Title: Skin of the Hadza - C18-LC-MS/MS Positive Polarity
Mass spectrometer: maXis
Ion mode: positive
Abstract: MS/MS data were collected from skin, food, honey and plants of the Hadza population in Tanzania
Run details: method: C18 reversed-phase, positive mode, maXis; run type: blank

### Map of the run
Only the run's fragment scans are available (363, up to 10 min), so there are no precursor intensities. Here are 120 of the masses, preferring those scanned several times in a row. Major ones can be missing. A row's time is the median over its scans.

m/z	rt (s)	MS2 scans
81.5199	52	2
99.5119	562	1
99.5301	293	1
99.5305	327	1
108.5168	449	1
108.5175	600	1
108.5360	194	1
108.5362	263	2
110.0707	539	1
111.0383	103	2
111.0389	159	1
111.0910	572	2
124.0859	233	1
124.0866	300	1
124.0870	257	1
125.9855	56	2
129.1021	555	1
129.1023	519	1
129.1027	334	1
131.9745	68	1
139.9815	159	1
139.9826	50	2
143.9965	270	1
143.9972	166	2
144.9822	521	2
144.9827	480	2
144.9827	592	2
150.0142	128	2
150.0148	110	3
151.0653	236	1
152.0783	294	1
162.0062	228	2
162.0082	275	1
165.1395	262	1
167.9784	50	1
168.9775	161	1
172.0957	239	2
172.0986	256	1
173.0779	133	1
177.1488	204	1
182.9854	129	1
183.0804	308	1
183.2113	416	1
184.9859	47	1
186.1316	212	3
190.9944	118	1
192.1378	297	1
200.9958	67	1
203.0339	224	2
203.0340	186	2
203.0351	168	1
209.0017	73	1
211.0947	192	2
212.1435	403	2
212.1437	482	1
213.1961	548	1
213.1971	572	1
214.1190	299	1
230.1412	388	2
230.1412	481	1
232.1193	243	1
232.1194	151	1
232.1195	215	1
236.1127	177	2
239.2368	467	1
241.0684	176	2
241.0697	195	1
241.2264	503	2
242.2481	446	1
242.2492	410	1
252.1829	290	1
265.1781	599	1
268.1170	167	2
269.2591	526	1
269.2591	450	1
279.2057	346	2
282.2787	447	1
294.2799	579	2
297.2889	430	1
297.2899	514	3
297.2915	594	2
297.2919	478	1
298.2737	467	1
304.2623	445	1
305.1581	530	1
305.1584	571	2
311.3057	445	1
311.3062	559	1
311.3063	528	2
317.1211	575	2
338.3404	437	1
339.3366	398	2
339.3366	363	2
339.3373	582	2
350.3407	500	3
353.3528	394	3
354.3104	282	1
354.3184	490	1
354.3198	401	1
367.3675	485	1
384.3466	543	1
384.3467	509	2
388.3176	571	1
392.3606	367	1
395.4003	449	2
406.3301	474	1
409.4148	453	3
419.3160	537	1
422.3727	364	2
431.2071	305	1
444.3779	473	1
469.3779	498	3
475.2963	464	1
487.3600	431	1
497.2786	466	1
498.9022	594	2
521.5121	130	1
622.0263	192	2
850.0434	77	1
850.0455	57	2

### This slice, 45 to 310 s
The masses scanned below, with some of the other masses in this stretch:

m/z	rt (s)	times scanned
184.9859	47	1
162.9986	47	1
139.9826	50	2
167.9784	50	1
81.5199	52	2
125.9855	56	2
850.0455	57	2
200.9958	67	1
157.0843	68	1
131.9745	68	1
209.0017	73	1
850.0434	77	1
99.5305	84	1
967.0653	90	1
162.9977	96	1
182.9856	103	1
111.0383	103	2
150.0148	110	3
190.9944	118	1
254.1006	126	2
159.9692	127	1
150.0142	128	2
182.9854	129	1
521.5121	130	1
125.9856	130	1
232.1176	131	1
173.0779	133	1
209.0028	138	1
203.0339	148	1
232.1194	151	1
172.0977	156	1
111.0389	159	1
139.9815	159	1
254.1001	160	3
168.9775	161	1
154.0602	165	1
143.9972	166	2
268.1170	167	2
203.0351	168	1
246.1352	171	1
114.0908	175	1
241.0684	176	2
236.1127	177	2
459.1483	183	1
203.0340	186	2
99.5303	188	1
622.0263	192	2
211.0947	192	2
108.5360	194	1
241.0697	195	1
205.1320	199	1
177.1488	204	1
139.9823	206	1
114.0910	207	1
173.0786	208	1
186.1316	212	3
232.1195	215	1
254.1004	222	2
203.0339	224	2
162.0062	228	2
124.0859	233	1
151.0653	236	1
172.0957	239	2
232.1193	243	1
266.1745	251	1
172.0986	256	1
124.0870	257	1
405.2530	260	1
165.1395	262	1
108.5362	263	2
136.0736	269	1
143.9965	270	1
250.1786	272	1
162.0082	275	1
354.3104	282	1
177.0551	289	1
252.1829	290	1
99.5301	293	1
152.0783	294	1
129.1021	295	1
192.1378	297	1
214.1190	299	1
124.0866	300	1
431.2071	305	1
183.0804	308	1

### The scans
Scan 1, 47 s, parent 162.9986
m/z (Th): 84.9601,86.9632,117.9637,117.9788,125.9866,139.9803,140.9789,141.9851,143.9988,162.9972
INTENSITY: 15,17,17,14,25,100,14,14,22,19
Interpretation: Likely inorganic or metal-containing ion. A better scan would help confirm this.

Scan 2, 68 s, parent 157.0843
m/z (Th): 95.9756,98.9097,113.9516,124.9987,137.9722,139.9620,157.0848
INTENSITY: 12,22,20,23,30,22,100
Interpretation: Tentative composition C6H14NaO3+. This ion alone may not settle the call.

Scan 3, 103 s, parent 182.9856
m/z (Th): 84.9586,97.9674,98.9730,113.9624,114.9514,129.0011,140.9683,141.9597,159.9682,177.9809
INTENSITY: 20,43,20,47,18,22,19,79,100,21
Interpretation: Likely inorganic or metal-containing ion. A better scan would help confirm this.

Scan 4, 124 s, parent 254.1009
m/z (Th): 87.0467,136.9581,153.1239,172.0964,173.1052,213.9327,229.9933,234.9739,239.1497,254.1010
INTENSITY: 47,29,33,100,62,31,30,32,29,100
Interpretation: Tentative composition C10H17NNaO5+. This ion alone may not settle the call. Some main peaks are unassigned, so the spectrum may be mixed.

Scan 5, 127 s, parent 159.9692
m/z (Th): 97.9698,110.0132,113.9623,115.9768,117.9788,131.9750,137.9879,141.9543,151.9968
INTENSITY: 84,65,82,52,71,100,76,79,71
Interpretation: Likely inorganic or metal-containing ion. A better scan would help confirm this.

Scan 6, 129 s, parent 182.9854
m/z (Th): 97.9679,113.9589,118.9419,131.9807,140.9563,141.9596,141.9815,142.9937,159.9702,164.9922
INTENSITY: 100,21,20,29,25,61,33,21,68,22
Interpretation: Likely inorganic or metal-containing ion. A better scan would help confirm this.

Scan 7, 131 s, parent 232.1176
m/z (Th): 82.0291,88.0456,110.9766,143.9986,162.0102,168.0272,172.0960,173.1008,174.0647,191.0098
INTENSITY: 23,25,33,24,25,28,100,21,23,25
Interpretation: Tentative composition C10H18NO5+. A better scan would help confirm this. Some main peaks are unassigned, so the spectrum may be mixed.

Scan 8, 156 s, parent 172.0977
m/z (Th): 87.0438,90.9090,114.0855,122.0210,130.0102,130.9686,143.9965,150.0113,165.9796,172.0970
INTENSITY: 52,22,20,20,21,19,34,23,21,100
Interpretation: Tentative composition C8H14NO3+. A better scan would help confirm this. Some main peaks are unassigned, so the spectrum may be mixed.

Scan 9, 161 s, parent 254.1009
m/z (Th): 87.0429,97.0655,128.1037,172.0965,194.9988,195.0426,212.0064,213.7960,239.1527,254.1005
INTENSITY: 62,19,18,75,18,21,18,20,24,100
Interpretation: The ion is C10H17NNaO5+. A better scan would help confirm this.

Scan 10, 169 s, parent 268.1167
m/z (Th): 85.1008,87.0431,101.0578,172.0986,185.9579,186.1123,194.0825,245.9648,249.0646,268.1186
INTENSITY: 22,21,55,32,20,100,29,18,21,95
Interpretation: Tentative composition C11H19NNaO5+.

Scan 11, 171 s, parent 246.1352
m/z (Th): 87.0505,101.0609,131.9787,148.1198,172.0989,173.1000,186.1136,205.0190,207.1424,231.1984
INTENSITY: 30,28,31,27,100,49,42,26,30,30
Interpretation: Tentative composition C11H20NO5+. A better scan would help confirm this. Some main peaks are unassigned, so the spectrum may be mixed.

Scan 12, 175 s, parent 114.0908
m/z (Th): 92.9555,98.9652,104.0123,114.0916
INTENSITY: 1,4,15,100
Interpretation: Tentative composition C6H12NO+. A better scan would help confirm this.

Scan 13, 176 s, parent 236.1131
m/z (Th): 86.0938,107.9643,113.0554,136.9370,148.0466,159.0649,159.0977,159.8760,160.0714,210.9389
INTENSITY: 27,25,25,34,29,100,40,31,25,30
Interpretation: Tentative composition C9H18NO6+. A better scan would help confirm this. Some main peaks are unassigned, so the spectrum may be mixed.

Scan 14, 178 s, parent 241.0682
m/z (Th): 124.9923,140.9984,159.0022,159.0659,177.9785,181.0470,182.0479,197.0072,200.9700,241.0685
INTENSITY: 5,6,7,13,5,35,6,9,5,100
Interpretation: [M+Na]+ of C9H14O6; best candidate, uncertain: triacetin, CC(=O)OCC(COC(C)=O)OC(C)=O.

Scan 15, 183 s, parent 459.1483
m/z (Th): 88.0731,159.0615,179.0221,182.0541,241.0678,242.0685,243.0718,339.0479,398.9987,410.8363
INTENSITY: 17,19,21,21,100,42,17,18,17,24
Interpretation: Tentative composition C18H28NaO12+. This ion alone may not settle the call.

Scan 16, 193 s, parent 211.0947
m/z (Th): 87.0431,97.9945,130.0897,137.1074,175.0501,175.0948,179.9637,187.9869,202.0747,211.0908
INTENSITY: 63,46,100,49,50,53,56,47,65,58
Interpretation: Fragments with one fitting formula: 87.0431 C4H7O2+.

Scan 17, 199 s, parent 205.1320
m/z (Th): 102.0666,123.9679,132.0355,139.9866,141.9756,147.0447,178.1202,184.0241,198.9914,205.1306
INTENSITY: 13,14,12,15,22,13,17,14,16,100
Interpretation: The ion is C10H18N2NaO+. This ion alone may not settle the call. Some main peaks are unassigned, so the spectrum may be mixed.

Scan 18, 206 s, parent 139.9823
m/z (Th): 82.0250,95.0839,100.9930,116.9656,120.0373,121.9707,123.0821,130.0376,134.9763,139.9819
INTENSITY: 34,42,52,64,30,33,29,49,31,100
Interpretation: Precursor loses H2O to 121.9707.

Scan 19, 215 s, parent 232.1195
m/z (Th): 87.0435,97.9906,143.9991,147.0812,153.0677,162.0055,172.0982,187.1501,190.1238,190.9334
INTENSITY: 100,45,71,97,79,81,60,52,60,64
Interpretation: Tentative composition C10H18NO5+. A better scan would help confirm this. Some main peaks are unassigned, so the spectrum may be mixed.

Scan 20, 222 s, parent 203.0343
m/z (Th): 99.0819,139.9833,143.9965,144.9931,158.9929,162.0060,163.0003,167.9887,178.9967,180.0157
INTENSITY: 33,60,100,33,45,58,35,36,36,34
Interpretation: No annotation.

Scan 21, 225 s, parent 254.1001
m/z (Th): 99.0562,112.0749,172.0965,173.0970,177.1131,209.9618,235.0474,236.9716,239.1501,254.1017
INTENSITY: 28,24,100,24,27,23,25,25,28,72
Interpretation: Tentative composition C10H17NNaO5+. This ion alone may not settle the call.

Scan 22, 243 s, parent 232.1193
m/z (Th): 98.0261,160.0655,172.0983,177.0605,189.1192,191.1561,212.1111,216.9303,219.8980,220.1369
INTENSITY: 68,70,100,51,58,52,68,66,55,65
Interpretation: Tentative composition C10H18NO5+. A better scan would help confirm this. Some main peaks are unassigned, so the spectrum may be mixed.

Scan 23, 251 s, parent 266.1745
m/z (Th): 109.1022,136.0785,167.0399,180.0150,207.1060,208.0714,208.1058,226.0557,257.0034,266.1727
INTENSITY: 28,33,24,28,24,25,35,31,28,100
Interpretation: The ion is C13H25NNaO3+. This ion alone may not settle the call.

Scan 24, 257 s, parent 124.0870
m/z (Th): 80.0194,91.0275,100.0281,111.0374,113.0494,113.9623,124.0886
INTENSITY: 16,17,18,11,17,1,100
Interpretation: Tentative composition C6H10N3+.

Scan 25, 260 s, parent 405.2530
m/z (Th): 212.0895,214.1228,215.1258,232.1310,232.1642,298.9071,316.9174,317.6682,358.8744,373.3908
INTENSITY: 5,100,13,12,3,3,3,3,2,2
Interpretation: Tentative composition C20H37O8+. A better scan would help confirm this. Some main peaks are unassigned, so the spectrum may be mixed.

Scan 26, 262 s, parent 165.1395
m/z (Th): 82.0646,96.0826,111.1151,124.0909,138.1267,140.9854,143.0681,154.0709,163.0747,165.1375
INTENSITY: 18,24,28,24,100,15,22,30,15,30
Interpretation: Tentative composition C10H17N2+. A better scan would help confirm this. Some main peaks are unassigned, so the spectrum may be mixed.

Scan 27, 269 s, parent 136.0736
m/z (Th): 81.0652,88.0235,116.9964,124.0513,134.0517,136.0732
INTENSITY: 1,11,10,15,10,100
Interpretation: Tentative composition C6H11NNaO+. A better scan would help confirm this.

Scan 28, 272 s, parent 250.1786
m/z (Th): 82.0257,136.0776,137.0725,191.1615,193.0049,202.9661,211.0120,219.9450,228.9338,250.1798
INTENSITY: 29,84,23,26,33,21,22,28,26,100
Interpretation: Tentative composition C13H25NNaO2+. This ion alone may not settle the call. Some main peaks are unassigned, so the spectrum may be mixed.

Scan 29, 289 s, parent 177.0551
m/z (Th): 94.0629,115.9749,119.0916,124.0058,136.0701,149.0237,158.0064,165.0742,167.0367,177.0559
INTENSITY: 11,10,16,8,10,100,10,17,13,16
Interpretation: Tentative composition C10H9O3+.
Peak assignments: m/z 177.0559 precursor | m/z 149.0237 C8H5O3+ (C2H4 lost)

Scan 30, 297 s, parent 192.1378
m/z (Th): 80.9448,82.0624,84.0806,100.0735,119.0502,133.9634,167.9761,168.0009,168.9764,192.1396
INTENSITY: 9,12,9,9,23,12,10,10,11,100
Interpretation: The ion is C12H18NO+. A better scan would help confirm this.

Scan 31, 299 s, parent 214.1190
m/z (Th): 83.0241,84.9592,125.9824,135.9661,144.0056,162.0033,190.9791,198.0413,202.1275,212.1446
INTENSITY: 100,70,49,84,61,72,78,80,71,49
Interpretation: Tentative composition C12H17NNaO+. This ion alone may not settle the call. Some main peaks are unassigned, so the spectrum may be mixed.

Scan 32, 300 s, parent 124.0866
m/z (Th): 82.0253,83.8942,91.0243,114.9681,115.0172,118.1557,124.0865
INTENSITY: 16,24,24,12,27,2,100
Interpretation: The ion is C6H10N3+. A better scan would help confirm this.

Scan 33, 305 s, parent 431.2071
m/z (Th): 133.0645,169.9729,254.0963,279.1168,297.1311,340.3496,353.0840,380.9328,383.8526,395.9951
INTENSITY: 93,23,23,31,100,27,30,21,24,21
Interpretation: Tentative composition C24H31O7+. Some main peaks are unassigned, so the spectrum may be mixed.

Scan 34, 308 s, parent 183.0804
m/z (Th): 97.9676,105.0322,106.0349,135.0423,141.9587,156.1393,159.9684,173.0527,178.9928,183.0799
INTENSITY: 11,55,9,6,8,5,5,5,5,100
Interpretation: Tentative composition C13H11O+. A better scan would help confirm this.

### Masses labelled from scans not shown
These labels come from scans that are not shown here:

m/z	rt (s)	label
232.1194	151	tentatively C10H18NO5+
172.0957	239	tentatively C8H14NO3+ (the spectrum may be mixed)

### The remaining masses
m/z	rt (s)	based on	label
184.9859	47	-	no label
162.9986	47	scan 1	probably an inorganic or metal-containing ion
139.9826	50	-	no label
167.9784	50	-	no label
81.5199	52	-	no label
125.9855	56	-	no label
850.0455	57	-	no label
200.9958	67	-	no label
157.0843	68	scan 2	tentatively C6H14NaO3+
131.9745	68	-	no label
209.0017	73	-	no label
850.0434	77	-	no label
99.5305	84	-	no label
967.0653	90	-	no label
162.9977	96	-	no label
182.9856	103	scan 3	probably an inorganic or metal-containing ion
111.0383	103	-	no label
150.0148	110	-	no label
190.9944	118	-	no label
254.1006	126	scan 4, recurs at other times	tentatively C10H17NNaO5+ (the spectrum may be mixed) (perhaps background, or a peak's tail)
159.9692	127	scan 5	probably an inorganic or metal-containing ion
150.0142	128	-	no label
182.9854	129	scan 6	probably an inorganic or metal-containing ion
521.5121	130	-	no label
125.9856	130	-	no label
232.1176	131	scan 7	tentatively C10H18NO5+ (the spectrum may be mixed)
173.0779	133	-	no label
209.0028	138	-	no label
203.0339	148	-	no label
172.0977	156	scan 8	tentatively C8H14NO3+ (the spectrum may be mixed)
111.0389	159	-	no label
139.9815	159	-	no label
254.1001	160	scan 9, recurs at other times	probably C10H17NNaO5+ (perhaps background, or a peak's tail)
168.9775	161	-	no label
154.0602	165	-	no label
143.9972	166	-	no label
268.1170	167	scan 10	tentatively C11H19NNaO5+
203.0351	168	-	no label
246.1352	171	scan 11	tentatively C11H20NO5+ (the spectrum may be mixed)
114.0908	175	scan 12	tentatively C6H12NO+
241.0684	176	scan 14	tentatively triacetin, C9H14O6 [M+Na]+
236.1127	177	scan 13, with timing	probably [M+NH4]+ of the molecule that gives 241.0684 (tentatively triacetin)
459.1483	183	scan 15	tentatively C18H28NaO12+
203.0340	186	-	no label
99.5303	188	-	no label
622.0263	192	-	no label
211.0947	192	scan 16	no label
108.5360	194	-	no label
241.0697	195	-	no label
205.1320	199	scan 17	probably C10H18N2NaO+ (the spectrum may be mixed)
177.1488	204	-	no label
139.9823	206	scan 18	no label
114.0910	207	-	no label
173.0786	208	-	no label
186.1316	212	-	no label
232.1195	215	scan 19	tentatively C10H18NO5+ (the spectrum may be mixed)
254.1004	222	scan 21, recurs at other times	tentatively C10H17NNaO5+ (perhaps background, or a peak's tail)
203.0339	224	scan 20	no label
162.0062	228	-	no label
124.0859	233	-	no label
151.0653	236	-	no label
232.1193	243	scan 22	tentatively C10H18NO5+ (the spectrum may be mixed)
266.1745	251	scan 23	probably C13H25NNaO3+
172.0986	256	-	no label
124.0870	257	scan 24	tentatively C6H10N3+
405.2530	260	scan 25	tentatively C20H37O8+ (the spectrum may be mixed)
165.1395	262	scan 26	tentatively C10H17N2+ (the spectrum may be mixed)
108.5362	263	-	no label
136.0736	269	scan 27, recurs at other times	tentatively C6H11NNaO+ (perhaps background, or a peak's tail)
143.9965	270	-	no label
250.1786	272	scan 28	tentatively C13H25NNaO2+ (the spectrum may be mixed)
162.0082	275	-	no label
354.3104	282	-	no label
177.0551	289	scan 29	tentatively C10H9O3+
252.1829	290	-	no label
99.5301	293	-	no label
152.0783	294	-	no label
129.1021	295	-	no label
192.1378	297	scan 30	probably C12H18NO+
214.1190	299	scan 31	tentatively C12H17NNaO+ (the spectrum may be mixed)
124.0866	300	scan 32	probably C6H10N3+
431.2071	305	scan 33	tentatively C24H31O7+ (the spectrum may be mixed)
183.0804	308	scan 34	tentatively C13H11O+

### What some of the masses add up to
- At 176 s, 2 masses probably come from one molecule, tentatively triacetin (C9H14O6): 241.0684 [M+Na]+ and 236.1127 [M+NH4]+.